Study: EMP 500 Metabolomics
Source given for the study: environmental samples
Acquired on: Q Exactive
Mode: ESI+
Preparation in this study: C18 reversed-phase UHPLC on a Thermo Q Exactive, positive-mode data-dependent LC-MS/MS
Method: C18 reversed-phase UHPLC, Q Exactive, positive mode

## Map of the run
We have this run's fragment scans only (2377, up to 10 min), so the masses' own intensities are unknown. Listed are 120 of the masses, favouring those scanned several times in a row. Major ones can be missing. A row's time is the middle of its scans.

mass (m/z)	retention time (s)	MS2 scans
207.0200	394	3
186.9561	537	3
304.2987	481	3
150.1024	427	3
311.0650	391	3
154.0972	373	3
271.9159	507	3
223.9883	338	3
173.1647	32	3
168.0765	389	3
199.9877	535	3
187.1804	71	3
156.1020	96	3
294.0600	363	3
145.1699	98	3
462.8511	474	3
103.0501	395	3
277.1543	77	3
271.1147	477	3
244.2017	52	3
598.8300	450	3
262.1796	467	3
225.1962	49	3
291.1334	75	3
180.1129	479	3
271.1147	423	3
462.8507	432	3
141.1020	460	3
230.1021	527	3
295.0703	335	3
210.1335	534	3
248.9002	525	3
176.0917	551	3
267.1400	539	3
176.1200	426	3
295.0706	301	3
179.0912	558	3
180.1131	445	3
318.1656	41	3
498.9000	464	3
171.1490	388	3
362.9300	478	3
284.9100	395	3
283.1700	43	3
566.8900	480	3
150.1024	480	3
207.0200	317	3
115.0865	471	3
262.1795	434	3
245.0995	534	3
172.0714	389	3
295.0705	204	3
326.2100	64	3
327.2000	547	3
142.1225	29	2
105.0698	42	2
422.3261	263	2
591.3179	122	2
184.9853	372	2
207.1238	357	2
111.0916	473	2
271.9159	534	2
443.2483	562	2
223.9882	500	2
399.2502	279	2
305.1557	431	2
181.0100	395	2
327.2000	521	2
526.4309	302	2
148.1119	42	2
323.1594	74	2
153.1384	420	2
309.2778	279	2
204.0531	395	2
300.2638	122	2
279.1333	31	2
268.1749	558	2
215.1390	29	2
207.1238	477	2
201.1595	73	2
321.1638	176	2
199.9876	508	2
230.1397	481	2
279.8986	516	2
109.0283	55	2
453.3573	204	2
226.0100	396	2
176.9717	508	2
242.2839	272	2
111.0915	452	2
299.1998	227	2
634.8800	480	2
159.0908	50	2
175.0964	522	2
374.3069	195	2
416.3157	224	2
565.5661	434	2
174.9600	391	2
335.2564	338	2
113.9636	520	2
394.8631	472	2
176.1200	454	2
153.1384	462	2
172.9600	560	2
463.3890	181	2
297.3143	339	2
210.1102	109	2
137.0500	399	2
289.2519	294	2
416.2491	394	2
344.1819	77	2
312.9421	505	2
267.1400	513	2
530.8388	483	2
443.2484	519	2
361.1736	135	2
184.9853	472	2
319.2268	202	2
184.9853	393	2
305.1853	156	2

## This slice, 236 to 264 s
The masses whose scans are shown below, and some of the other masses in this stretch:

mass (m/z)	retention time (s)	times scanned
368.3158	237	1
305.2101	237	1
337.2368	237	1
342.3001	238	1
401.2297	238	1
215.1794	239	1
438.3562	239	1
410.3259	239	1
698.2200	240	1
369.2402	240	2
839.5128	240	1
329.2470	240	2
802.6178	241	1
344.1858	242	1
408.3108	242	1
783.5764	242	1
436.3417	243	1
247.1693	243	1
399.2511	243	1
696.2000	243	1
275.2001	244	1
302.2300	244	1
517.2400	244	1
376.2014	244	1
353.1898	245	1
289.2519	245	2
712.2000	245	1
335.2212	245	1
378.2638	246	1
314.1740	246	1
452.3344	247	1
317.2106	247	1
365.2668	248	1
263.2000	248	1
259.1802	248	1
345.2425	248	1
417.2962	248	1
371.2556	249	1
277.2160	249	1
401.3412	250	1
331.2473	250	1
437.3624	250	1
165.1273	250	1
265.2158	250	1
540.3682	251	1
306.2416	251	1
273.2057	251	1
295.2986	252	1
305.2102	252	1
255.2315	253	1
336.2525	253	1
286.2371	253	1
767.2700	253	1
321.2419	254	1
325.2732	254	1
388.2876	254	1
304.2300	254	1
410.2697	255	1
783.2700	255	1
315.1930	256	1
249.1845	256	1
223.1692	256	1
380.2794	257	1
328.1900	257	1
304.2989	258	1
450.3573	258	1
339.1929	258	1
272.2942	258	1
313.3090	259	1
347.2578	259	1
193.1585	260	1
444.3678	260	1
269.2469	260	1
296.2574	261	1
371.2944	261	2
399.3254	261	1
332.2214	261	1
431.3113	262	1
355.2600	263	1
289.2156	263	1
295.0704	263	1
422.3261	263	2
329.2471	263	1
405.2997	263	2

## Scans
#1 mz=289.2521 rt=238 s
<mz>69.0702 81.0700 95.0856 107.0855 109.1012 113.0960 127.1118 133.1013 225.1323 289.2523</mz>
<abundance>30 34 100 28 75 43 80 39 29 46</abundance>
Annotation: Composition C20H33O+; not identified further. (p = 1.00).
Peak formulas, by exact mass: 69.0702: C5H9+; 81.0700: C6H9+; 95.0856: C7H11+; 107.0855: C8H11+; 109.1012: C8H13+; 113.0960: C7H13O+; 127.1118: C8H15O+; 133.1013: C10H13+; 289.2523: C20H33O+ (precursor)

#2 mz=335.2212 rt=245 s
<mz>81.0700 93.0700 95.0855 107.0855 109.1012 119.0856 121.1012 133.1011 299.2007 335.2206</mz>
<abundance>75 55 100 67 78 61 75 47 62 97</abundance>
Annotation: Composition C20H31O4+; not identified further. (p = 1.00).
Peak formulas, by exact mass: 81.0700: C6H9+; 93.0700: C7H9+; 95.0855: C7H11+; 107.0855: C8H11+; 109.1012: C8H13+; 119.0856: C9H11+; 121.1012: C9H13+; 133.1011: C10H13+; 299.2007: C20H27O2+ (2 H2O lost); 335.2206: C20H31O4+ (precursor)

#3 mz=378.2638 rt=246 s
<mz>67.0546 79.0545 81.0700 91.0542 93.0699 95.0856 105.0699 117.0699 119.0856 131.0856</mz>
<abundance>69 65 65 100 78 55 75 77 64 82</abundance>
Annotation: Ion C22H36NO4+, likely [M+NH4]+ of C22H32O4; structure open. (p = 0.96).
Peak formulas, by exact mass: 67.0546: C5H7+; 79.0545: C6H7+; 81.0700: C6H9+; 91.0542: C7H7+; 93.0699: C7H9+; 95.0856: C7H11+; 105.0699: C8H9+; 117.0699: C9H9+; 119.0856: C9H11+; 131.0856: C10H11+
Ranked candidates for C22H32O4 [M+NH4]+: Iloprost, CC#CCC(C)C(O)C=CC1C(O)CC2CC(=CCCCC(=O)O)CC21 (0.48); other (0.52)

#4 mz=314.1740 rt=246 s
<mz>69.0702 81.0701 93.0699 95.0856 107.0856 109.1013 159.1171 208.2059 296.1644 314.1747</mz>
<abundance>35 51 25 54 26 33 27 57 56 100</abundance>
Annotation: Best ion formula, uncertain: C19H24NO3+. (p = 0.79).
Peak formulas, by exact mass: 69.0702: C5H9+; 81.0701: C6H9+; 93.0699: C7H9+; 95.0856: C7H11+; 107.0856: C8H11+; 109.1013: C8H13+; 159.1171: C12H15+; 296.1644: C19H22NO2+ (H2O lost); 314.1747: C19H24NO3+ (precursor)

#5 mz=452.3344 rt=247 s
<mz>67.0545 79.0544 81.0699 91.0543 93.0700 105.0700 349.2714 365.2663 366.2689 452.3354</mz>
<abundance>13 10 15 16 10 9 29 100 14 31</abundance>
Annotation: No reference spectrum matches. Formula: undetermined. Low-mass fragments fit 105.0700 C8H9+, 93.0700 C7H9+, 91.0543 C7H7+, 81.0699 C6H9+, 79.0544 C6H7+, 67.0545 C5H7+.

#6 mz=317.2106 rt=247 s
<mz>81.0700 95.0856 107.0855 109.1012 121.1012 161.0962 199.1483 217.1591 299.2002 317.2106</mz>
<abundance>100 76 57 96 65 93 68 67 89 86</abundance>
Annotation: Composition C20H29O3+; not identified further. (p = 1.00).
Peak formulas, by exact mass: 81.0700: C6H9+; 95.0856: C7H11+; 107.0855: C8H11+; 109.1012: C8H13+; 121.1012: C9H13+; 161.0962: C11H13O+; 199.1483: C15H19+; 217.1591: C15H21O+; 299.2002: C20H27O2+ (H2O lost); 317.2106: C20H29O3+ (precursor)

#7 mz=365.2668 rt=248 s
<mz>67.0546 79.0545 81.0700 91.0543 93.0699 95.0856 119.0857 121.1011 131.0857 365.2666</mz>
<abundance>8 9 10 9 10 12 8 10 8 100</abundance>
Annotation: Composition C22H37O4+; not identified further. (p = 1.00).
Peak formulas, by exact mass: 67.0546: C5H7+; 79.0545: C6H7+; 81.0700: C6H9+; 91.0543: C7H7+; 93.0699: C7H9+; 95.0856: C7H11+; 119.0857: C9H11+; 121.1011: C9H13+; 131.0857: C10H11+; 365.2666: C22H37O4+ (precursor)

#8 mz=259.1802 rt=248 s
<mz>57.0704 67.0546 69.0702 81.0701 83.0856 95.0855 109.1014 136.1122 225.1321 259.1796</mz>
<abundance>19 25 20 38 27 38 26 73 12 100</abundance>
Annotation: Composition C16H23N2O+; not identified further. A better scan would help confirm this. (p = 0.93).
Peak formulas, by exact mass: 57.0704: C4H9+; 67.0546: C5H7+; 69.0702: C5H9+; 81.0701: C6H9+; 83.0856: C6H11+; 95.0855: C7H11+; 109.1014: C8H13+; 136.1122: C9H14N+; 259.1796: C16H23N2O+ (precursor)

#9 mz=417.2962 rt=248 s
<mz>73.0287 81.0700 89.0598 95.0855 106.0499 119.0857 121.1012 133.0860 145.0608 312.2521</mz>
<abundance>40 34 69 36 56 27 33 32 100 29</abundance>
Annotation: Ion C21H41N2O6+, likely [M+H]+ of C21H40N2O6; structure open. (p = 0.96). Likely class: Carboxylic acids and derivatives.
Peak formulas, by exact mass: 73.0287: C3H5O2+; 81.0700: C6H9+; 95.0855: C7H11+; 106.0499: C3H8NO3+; 119.0857: C9H11+; 121.1012: C9H13+; 145.0608: C5H9N2O3+; 312.2521: C18H34NO3+

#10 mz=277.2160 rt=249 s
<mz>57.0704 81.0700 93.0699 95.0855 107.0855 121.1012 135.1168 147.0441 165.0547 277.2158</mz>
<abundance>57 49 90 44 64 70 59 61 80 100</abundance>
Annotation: Composition C18H29O2+; not identified further. (p = 1.00).
Peak formulas, by exact mass: 57.0704: C4H9+; 81.0700: C6H9+; 93.0699: C7H9+; 95.0855: C7H11+; 107.0855: C8H11+; 121.1012: C9H13+; 135.1168: C10H15+; 277.2158: C18H29O2+ (precursor)

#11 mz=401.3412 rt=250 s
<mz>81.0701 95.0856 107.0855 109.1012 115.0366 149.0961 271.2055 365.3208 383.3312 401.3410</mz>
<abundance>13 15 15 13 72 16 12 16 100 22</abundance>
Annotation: Composition C27H45O2+; not identified further. (p = 1.00).
Peak formulas, by exact mass: 81.0701: C6H9+; 95.0856: C7H11+; 107.0855: C8H11+; 109.1012: C8H13+; 149.0961: C10H13O+; 271.2055: C19H27O+; 365.3208: C27H41+ (2 H2O lost); 383.3312: C27H43O+ (H2O lost); 401.3410: C27H45O2+ (precursor)
Ranked candidates for C27H44O2 [M+H]+: CC(C)CCCC(C)C1CC(=O)C2C3=C(CCC21C)C1(C)CCC(O)CC1CC3 (0.24); cholesta-5,7-dien-3beta,25-diol, CC(CCCC(C)(C)O)C1CCC2C3=CC=C4CC(O)CCC4(C)C3CCC21C (0.09); CC(C)CC=CC(C)C1CCC2=C3C(O)CC4CC(O)CCC4(C)C3CCC21C (0.05); cholesta-6,8(14)-dien-3beta,5alpha-diol, CC(C)CCCC(C)C1CCC2=C3C=CC4(O)CC(O)CCC4(C)C3CCC21C (0.04); other (0.58)

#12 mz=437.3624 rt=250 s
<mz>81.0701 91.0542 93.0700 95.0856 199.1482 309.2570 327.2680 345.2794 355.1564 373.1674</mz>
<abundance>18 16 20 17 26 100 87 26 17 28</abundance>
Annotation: Ion C27H49O4+, likely [M+H]+ of C27H48O4; structure open. Much of the strong signal is not assigned to this ion.

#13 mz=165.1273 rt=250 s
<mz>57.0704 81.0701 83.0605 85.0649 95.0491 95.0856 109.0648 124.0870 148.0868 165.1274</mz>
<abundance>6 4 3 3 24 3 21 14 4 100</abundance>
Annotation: Composition C11H17O+; not identified further. (p = 1.00).
Peak formulas, by exact mass: 57.0704: C4H9+; 81.0701: C6H9+ (C5H8O lost); 85.0649: C5H9O+ (C6H8 lost); 95.0491: C6H7O+ (C5H10 lost); 95.0856: C7H11+ (C4H6O lost); 109.0648: C7H9O+ (C4H8 lost); 165.1274: C11H17O+ (precursor)

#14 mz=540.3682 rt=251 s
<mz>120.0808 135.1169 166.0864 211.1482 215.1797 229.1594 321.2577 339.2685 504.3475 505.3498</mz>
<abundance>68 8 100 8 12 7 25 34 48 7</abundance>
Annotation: Neutral formula C33H49NO5 ([M+H]+); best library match Phe-DCA, SMILES CC(CCC(=O)NC(Cc1ccccc1)C(=O)O)C1CCC2C3CCC4CC(O)CCC4(C)C3CC(O)C12C. The isomer Phe-HDCA (CC(CCC(=O)NC(Cc1ccccc1)C(=O)O)C1CCC2C3CC(O)C4CC(O)CCC4(C)C3CCC12C) fits about as well.
Peak formulas, by exact mass: 120.0808: C8H10N+; 135.1169: C10H15+; 166.0864: C9H12NO2+; 211.1482: C16H19+; 215.1797: C16H23+; 229.1594: C16H21O+; 321.2577: C24H33+; 339.2685: C24H35O+; 504.3475: C33H46NO3+ (2 H2O lost)

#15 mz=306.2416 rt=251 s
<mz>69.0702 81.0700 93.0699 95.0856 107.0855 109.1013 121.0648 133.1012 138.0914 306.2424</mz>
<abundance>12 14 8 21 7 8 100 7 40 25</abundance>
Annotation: Composition C19H32NO2+; not identified further. (p = 0.99).
Peak formulas, by exact mass: 69.0702: C5H9+; 81.0700: C6H9+; 93.0699: C7H9+; 95.0856: C7H11+; 107.0855: C8H11+; 109.1013: C8H13+; 121.0648: C8H9O+; 133.1012: C10H13+; 138.0914: C8H12NO+; 306.2424: C19H32NO2+ (precursor)

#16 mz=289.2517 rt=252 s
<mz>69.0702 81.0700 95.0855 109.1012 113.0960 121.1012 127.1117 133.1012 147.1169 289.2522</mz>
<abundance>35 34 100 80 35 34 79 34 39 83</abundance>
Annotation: Composition C20H33O+; not identified further. (p = 1.00).
Peak formulas, by exact mass: 69.0702: C5H9+; 81.0700: C6H9+; 95.0855: C7H11+; 109.1012: C8H13+; 113.0960: C7H13O+; 121.1012: C9H13+; 127.1117: C8H15O+; 133.1012: C10H13+; 147.1169: C11H15+; 289.2522: C20H33O+ (precursor)

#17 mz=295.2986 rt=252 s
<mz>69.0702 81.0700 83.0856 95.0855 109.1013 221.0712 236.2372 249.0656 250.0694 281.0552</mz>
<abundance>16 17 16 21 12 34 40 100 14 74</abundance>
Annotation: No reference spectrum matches. Formula: undetermined. Low-mass fragments fit 109.1013 C8H13+, 95.0855 C7H11+, 83.0856 C6H11+, 81.0700 C6H9+, 69.0702 C5H9+.

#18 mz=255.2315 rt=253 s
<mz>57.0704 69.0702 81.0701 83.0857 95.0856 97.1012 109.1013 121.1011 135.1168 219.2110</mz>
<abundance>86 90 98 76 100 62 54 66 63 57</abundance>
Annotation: Composition C16H31O2+; not identified further. (p = 1.00). Likely class: Fatty Acyls.
Peak formulas, by exact mass: 57.0704: C4H9+; 69.0702: C5H9+; 81.0701: C6H9+; 83.0857: C6H11+; 95.0856: C7H11+; 97.1012: C7H13+; 109.1013: C8H13+; 121.1011: C9H13+; 135.1168: C10H15+; 219.2110: C16H27+ (2 H2O lost)

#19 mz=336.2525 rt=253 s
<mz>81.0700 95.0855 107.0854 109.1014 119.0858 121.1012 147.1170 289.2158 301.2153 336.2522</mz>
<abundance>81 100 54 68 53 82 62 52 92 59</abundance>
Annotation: Composition C20H34NO3+; not identified further. (p = 1.00).
Peak formulas, by exact mass: 81.0700: C6H9+; 95.0855: C7H11+; 107.0854: C8H11+; 109.1014: C8H13+; 119.0858: C9H11+; 121.1012: C9H13+; 147.1170: C11H15+; 289.2158: C19H29O2+ (CH5NO lost); 301.2153: C20H29O2+ (H2O + NH3 lost); 336.2522: C20H34NO3+ (precursor)

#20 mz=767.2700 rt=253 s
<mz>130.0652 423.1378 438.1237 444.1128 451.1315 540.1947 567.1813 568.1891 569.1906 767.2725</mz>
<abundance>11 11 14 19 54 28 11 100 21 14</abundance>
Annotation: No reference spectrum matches. Formula: undetermined. Low-mass fragments fit 130.0652 C9H8N+.

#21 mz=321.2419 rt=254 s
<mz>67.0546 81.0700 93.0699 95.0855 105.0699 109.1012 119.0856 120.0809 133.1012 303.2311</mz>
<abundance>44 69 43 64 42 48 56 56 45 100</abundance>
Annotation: Formula C20H32O3 ([M+H]+), rings plus double bonds: 5. No structure assigned.
Peak formulas, by exact mass: 67.0546: C5H7+; 81.0700: C6H9+; 93.0699: C7H9+; 95.0855: C7H11+; 105.0699: C8H9+; 109.1012: C8H13+; 119.0856: C9H11+; 133.1012: C10H13+; 303.2311: C20H31O2+ (H2O lost)

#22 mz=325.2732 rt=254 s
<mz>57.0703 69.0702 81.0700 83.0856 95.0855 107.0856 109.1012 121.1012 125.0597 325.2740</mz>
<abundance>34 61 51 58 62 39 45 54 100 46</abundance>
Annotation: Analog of FA 18:1; mass difference +42.0106, +C2H2O. 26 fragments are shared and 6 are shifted. So [M+H]+ of C20H36O3. The formula is firmer than the structure.
Peak formulas, by exact mass: 57.0703: C4H9+; 69.0702: C5H9+; 81.0700: C6H9+; 83.0856: C6H11+; 95.0855: C7H11+; 107.0856: C8H11+; 109.1012: C8H13+; 121.1012: C9H13+; 325.2740: C20H37O3+ (precursor)

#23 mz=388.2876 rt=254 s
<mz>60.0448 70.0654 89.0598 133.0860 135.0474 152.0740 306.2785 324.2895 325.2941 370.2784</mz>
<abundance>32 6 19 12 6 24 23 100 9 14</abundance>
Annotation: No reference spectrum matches. Formula: undetermined. Precursor loses H2O to 370.2784. Low-mass fragments fit 133.0860 C6H13O3+, 89.0598 C4H9O2+, 70.0654 C4H8N+, 60.0448 C2H6NO+.

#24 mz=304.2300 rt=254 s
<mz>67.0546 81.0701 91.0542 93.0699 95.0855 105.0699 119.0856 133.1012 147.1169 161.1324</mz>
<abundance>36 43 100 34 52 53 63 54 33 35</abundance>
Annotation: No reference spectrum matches. Candidate ion formulas, none certain: C16H34NO2S+, score 0.54. Top candidate: [M+H]+ of C16H33NO2S. If C16H34NO2S+: assigned ions: 161.1324 C12H17+, 147.1169 C11H15+, 133.1012 C10H13+, 119.0856 C9H11+, 105.0699 C8H9+, 95.0855 C7H11+, 93.0699 C7H9+, 91.0542 C7H7+, 81.0701 C6H9+, 67.0546 C5H7+.

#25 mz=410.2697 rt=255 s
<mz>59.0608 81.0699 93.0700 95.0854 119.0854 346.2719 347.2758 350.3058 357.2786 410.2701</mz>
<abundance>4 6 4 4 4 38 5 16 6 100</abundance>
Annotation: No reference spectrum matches. Formula: undetermined. Low-mass fragments fit 119.0854 C9H11+, 95.0854 C7H11+, 93.0700 C7H9+, 81.0699 C6H9+, 59.0608 C2H7N2+.

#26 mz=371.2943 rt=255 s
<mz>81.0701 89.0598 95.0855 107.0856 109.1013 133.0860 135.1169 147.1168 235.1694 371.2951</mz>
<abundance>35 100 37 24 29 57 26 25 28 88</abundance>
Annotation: Composition C25H39O2+; not identified further. (p = 1.00).
Peak formulas, by exact mass: 81.0701: C6H9+; 95.0855: C7H11+; 107.0856: C8H11+; 109.1013: C8H13+; 135.1169: C10H15+; 147.1168: C11H15+; 235.1694: C15H23O2+; 371.2951: C25H39O2+ (precursor)

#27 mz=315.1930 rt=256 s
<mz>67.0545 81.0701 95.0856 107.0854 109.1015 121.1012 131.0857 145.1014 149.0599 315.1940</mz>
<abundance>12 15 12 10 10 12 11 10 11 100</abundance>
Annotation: Composition C18H28NaO3+; not identified further. Another ion of the same compound would help confirm this. (p = 0.96).
Peak formulas, by exact mass: 67.0545: C5H7+; 81.0701: C6H9+; 95.0856: C7H11+; 107.0854: C8H11+; 109.1015: C8H13+; 121.1012: C9H13+; 131.0857: C10H11+; 145.1014: C11H13+; 149.0599: C9H9O2+; 315.1940: C18H28NaO3+ (precursor)

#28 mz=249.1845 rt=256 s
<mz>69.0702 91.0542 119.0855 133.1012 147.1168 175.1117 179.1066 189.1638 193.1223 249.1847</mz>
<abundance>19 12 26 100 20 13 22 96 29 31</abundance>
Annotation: Composition C16H25O2+; not identified further. (p = 1.00).
Peak formulas, by exact mass: 69.0702: C5H9+; 91.0542: C7H7+; 119.0855: C9H11+; 133.1012: C10H13+; 147.1168: C11H15+; 175.1117: C12H15O+ (C4H10O lost); 179.1066: C11H15O2+ (C5H10 lost); 189.1638: C14H21+ (C2H4O2 lost); 193.1223: C12H17O2+ (C4H8 lost); 249.1847: C16H25O2+ (precursor)

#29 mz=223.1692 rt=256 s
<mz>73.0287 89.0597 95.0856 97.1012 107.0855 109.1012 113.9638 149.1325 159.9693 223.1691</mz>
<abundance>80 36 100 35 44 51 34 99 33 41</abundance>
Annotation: Composition C14H23O2+; not identified further. (p = 1.00).
Peak formulas, by exact mass: 73.0287: C3H5O2+; 95.0856: C7H11+; 97.1012: C7H13+; 107.0855: C8H11+; 109.1012: C8H13+; 149.1325: C11H17+ (C3H6O2 lost); 223.1691: C14H23O2+ (precursor)

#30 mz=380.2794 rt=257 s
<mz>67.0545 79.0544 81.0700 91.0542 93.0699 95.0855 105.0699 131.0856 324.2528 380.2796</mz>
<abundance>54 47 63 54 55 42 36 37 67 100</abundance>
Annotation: Composition C22H38NO4+; not identified further. (p = 1.00).
Peak formulas, by exact mass: 67.0545: C5H7+; 79.0544: C6H7+; 81.0700: C6H9+; 91.0542: C7H7+; 93.0699: C7H9+; 95.0855: C7H11+; 105.0699: C8H9+; 131.0856: C10H11+; 324.2528: C19H34NO3+ (C3H4O lost); 380.2796: C22H38NO4+ (precursor)

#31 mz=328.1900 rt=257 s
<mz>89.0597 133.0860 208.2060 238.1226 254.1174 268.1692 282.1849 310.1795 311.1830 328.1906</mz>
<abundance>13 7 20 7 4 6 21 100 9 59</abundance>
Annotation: Composition C20H26NO3+; not identified further. (p = 0.99).
Peak formulas, by exact mass: 238.1226: C16H16NO+ (C4H10O2 lost); 254.1174: C16H16NO2+ (C4H10O lost); 268.1692: C18H22NO+ (C2H4O2 lost); 282.1849: C19H24NO+ (CH2O2 lost); 310.1795: C20H24NO2+ (H2O lost); 328.1906: C20H26NO3+ (precursor)

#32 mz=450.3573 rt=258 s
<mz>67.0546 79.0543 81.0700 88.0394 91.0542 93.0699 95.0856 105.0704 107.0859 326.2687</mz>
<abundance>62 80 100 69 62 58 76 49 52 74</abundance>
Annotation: Best ion formula, uncertain: C27H48NO4+. (p = 0.77).
Peak formulas, by exact mass: 67.0546: C5H7+; 79.0543: C6H7+; 81.0700: C6H9+; 88.0394: C3H6NO2+; 91.0542: C7H7+; 93.0699: C7H9+; 95.0856: C7H11+; 105.0704: C8H9+; 107.0859: C8H11+; 326.2687: C19H36NO3+

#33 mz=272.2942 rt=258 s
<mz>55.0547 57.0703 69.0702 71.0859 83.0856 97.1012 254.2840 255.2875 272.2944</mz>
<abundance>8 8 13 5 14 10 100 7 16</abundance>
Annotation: Composition C17H38NO+; not identified further. (p = 1.00).
Peak formulas, by exact mass: 55.0547: C4H7+; 57.0703: C4H9+; 69.0702: C5H9+; 71.0859: C5H11+; 83.0856: C6H11+; 97.1012: C7H13+; 254.2840: C17H36N+ (H2O lost); 272.2944: C17H38NO+ (precursor)

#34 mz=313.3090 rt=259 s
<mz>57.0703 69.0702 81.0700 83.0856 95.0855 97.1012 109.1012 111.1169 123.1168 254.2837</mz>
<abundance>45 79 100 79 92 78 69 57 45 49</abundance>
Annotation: Ion C20H41O2+, likely [M+H]+ of C20H40O2; structure open. (p = 0.85).
Peak formulas, by exact mass: 57.0703: C4H9+; 69.0702: C5H9+; 81.0700: C6H9+; 83.0856: C6H11+; 95.0855: C7H11+; 97.1012: C7H13+; 109.1012: C8H13+; 111.1169: C8H15+; 123.1168: C9H15+
Ranked candidates for C20H40O2 [M+H]+: eicosanoate, CCCCCCCCCCCCCCCCCCCC(=O)O (0.11); [3-methyl-3-(4,8,12-trimethyltridecyl)oxiran-2-yl]methanol, CC(C)CCCC(C)CCCC(C)CCCC1(C)OC1CO (0.06); 3,7,11,15-tetramethylhexadec-2-ene-1,2-diol, CC(CCCC(C)CCCC(C)CCCC(C)C)=C(O)CO (0.04); 1-hydroxyicosan-3-one, CCCCCCCCCCCCCCCCCC(=O)CCO (0.03); other (0.76)

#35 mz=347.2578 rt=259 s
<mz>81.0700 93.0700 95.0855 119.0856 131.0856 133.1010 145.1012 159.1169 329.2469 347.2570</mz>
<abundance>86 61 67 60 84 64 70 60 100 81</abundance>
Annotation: Composition C22H35O3+; not identified further. (p = 1.00).
Peak formulas, by exact mass: 81.0700: C6H9+; 93.0700: C7H9+; 95.0855: C7H11+; 119.0856: C9H11+; 131.0856: C10H11+; 133.1010: C10H13+; 145.1012: C11H13+; 159.1169: C12H15+; 329.2469: C22H33O2+ (H2O lost); 347.2570: C22H35O3+ (precursor)

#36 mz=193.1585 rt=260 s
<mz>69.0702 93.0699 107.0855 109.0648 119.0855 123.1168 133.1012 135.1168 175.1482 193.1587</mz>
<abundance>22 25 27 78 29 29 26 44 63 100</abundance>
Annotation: Composition C13H21O+; not identified further. (p = 1.00).
Peak formulas, by exact mass: 69.0702: C5H9+; 93.0699: C7H9+; 107.0855: C8H11+ (C5H10O lost); 109.0648: C7H9O+ (C6H12 lost); 119.0855: C9H11+ (C4H10O lost); 123.1168: C9H15+ (C4H6O lost); 133.1012: C10H13+ (C3H8O lost); 135.1168: C10H15+ (C3H6O lost); 175.1482: C13H19+ (H2O lost); 193.1587: C13H21O+ (precursor)
Ranked candidates for C13H20O [M+H]+: Ionone, CC(=O)C=CC1C(C)=CCCC1(C)C (0.39); pseudoionone, CC(=O)C=CC=C(C)CCC=C(C)C (0.10); 7-methyl-4-propan-2-yl-1,3,3a,4,5,7a-hexahydroinden-2-one, CC1=CCC(C(C)C)C2CC(=O)CC12 (0.04); other (0.47)

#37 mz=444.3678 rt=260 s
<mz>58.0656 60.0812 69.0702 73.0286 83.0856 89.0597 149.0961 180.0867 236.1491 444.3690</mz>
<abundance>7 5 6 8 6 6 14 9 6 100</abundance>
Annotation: Composition C25H50NO5+; not identified further. (p = 0.96).
Peak formulas, by exact mass: 58.0656: C3H8N+; 60.0812: C3H10N+; 69.0702: C5H9+; 73.0286: C3H5O2+; 83.0856: C6H11+; 149.0961: C10H13O+; 180.0867: C6H14NO5+; 236.1491: C10H22NO5+; 444.3690: C25H50NO5+ (precursor)

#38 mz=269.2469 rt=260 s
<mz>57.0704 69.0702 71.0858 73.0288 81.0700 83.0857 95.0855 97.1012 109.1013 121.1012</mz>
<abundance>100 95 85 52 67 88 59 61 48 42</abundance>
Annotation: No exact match. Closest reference: 16-hydroxypalmitic acid, O=C(O)CCCCCCCCCCCCCCCO ([M+H-H2O]+ 255.2319), shifted by +14.0157 (+CH2). (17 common, 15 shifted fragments) That gives C17H33O2+. Most simply one more CH2 (methylated form or homolog), position undetermined. The scaffold is a hypothesis.
Peak formulas, by exact mass: 57.0704: C4H9+; 69.0702: C5H9+; 71.0858: C5H11+; 81.0700: C6H9+; 83.0857: C6H11+; 95.0855: C7H11+; 97.1012: C7H13+; 109.1013: C8H13+; 121.1012: C9H13+

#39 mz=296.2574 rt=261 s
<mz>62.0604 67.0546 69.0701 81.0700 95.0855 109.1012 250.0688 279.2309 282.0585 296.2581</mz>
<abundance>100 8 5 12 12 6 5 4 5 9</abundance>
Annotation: N-acylethanolamine; NAE 16:2; C18H33NO2; [M+H]+. Double-bond position and branching are not determined.
Peak formulas, by exact mass: 62.0604: C2H8NO+; 67.0546: C5H7+; 69.0701: C5H9+; 81.0700: C6H9+; 95.0855: C7H11+; 109.1012: C8H13+; 279.2309: C18H31O2+ (NH3 lost); 296.2581: C18H34NO2+ (precursor)

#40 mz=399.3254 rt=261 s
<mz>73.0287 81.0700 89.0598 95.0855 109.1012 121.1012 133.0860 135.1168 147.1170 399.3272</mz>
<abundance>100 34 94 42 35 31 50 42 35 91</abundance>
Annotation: Tentatively 3-hydroxy-5-cholestenoic acid, CC(CCCC(C)C1CCC2C3CC=C4CC(O)CCC4(C)C3CCC12C)C(=O)O or a related isomer (C27H44O3, [M+H-H2O]+). (p = 0.51).
Peak formulas, by exact mass: 73.0287: C3H5O2+; 81.0700: C6H9+; 95.0855: C7H11+; 109.1012: C8H13+; 121.1012: C9H13+; 135.1168: C10H15+; 147.1170: C11H15+; 399.3272: C27H43O2+ (precursor)
Ranked candidates: 3-hydroxy-5-cholestenoic acid, CC(CCCC(C)C1CCC2C3CC=C4CC(O)CCC4(C)C3CCC12C)C(=O)O as [M+H-H2O]+ (0.12); 3beta,12alpha-Dihydroxy-5beta-cholestan-26-oic acid, CC(CCCC(C)C1CCC2C3CCC4CC(O)CCC4(C)C3CC(O)C12C)C(=O)O as [M+H-2H2O]+ (0.04); 3beta,7beta-Dihydroxy-5beta-cholestan-26-oic acid, CC(CCCC(C)C1CCC2C3C(O)CC4CC(O)CCC4(C)C3CCC12C)C(=O)O as [M+H-2H2O]+ (0.03); other (0.81)

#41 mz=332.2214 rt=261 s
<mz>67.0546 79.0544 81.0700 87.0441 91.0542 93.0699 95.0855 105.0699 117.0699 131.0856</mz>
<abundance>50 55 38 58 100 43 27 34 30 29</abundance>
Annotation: Composition C20H30NO3+; not identified further. (p = 1.00).
Peak formulas, by exact mass: 67.0546: C5H7+; 79.0544: C6H7+; 81.0700: C6H9+; 87.0441: C4H7O2+; 91.0542: C7H7+; 93.0699: C7H9+; 95.0855: C7H11+; 105.0699: C8H9+; 117.0699: C9H9+; 131.0856: C10H11+

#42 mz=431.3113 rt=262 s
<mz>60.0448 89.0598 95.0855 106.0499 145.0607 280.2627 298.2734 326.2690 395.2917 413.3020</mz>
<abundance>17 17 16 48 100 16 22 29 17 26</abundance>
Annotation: Ion C22H43N2O6+, likely [M+H]+ of C22H42N2O6; structure open. (p = 0.96).
Peak formulas, by exact mass: 60.0448: C2H6NO+; 95.0855: C7H11+; 106.0499: C3H8NO3+; 145.0607: C5H9N2O3+; 280.2627: C18H34NO+; 298.2734: C18H36NO2+; 326.2690: C19H36NO3+; 395.2917: C22H39N2O4+ (2 H2O lost); 413.3020: C22H41N2O5+ (H2O lost)

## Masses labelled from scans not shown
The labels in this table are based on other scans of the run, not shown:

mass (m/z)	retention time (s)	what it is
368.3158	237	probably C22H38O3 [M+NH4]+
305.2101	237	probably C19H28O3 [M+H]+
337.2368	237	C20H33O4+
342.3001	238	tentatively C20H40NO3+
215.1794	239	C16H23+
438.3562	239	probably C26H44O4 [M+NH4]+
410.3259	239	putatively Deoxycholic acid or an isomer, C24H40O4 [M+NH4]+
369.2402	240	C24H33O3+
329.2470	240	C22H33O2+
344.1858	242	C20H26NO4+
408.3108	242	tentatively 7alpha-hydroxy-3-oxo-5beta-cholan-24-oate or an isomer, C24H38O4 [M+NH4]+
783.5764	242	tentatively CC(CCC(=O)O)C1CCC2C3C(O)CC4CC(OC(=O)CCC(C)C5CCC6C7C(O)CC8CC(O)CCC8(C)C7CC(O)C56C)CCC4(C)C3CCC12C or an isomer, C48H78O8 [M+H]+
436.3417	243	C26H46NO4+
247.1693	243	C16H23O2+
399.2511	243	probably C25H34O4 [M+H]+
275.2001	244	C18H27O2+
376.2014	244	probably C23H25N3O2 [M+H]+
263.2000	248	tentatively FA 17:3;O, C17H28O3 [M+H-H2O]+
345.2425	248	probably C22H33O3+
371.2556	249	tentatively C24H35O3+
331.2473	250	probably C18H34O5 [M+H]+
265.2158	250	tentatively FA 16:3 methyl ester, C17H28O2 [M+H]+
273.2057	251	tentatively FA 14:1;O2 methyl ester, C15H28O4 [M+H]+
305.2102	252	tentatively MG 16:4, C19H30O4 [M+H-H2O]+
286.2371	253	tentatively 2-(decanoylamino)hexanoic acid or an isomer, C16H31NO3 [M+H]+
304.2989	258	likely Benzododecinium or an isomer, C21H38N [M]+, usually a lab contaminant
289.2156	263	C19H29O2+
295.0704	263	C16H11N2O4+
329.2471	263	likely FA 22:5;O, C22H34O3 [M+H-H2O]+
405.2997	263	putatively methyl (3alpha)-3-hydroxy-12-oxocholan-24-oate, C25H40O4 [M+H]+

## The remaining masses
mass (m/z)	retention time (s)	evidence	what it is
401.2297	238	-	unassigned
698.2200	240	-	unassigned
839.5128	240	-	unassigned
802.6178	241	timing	probably [2M+NH4]+ of the molecule that gives 410.3259 (putatively Deoxycholic acid or an isomer)
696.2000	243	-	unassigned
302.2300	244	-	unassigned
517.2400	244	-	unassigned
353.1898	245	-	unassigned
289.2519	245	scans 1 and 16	C20H33O+
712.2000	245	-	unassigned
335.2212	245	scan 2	C20H31O4+
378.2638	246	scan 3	probably C22H32O4 [M+NH4]+
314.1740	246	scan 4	tentatively C19H24NO3+
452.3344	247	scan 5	unassigned
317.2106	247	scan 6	C20H29O3+
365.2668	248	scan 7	C22H37O4+
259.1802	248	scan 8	probably C16H23N2O+
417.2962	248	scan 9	probably C21H40N2O6 [M+H]+
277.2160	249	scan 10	C18H29O2+
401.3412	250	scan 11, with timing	probably [M+H-2H2O]+ of the molecule that gives 437.3624 (C27H48O4)
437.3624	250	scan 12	probably C27H48O4 [M+H]+ (the spectrum may be mixed)
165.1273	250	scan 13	C11H17O+
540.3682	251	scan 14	putatively Phe-DCA or an isomer, C33H49NO5 [M+H]+
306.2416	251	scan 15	C19H32NO2+
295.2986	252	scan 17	unassigned
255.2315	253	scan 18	C16H31O2+
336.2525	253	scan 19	C20H34NO3+
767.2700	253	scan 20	unassigned
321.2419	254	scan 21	probably C20H32O3 [M+H]+
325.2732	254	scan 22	probably C20H36O3 [M+H]+
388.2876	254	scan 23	unassigned
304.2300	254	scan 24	unassigned
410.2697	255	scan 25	unassigned
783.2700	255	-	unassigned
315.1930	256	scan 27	probably C18H28NaO3+
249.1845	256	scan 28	C16H25O2+
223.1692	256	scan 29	C14H23O2+
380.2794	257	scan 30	C22H38NO4+
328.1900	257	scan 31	C20H26NO3+
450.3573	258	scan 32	tentatively C27H48NO4+
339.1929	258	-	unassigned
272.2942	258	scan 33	C17H38NO+
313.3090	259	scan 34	probably C20H40O2 [M+H]+
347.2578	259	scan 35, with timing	probably [M+H]+ of the molecule that gives 329.2471 (likely FA 22:5;O)
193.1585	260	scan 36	C13H21O+
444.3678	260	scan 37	C25H50NO5+
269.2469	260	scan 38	C17H33O2+
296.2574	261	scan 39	NAE 16:2, C18H33NO2 [M+H]+
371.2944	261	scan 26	C25H39O2+
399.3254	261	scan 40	tentatively 3-hydroxy-5-cholestenoic acid or an isomer, C27H44O3 [M+H-H2O]+
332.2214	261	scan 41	C20H30NO3+
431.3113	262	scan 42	probably C22H42N2O6 [M+H]+
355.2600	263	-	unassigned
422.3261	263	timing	probably [M+NH4]+ of the molecule that gives 405.2997 (C25H40O4)

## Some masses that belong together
- At 239 s, 2 masses probably come from one molecule, putatively Deoxycholic acid or an isomer (C24H40O4): 410.3259 [M+NH4]+ and 802.6178 [2M+NH4]+.
- At 250 s, 2 masses probably come from one molecule, C27H48O4: 437.3624 [M+H]+ and 401.3412 [M+H-2H2O]+.
- At 263 s, 2 masses probably come from one molecule, likely FA 22:5;O (C22H34O3): 329.2471 [M+H-H2O]+ and 347.2578 [M+H]+.
- At 263 s, 2 masses probably come from one molecule, putatively methyl (3alpha)-3-hydroxy-12-oxocholan-24-oate (C25H40O4): 405.2997 [M+H]+ and 422.3261 [M+NH4]+.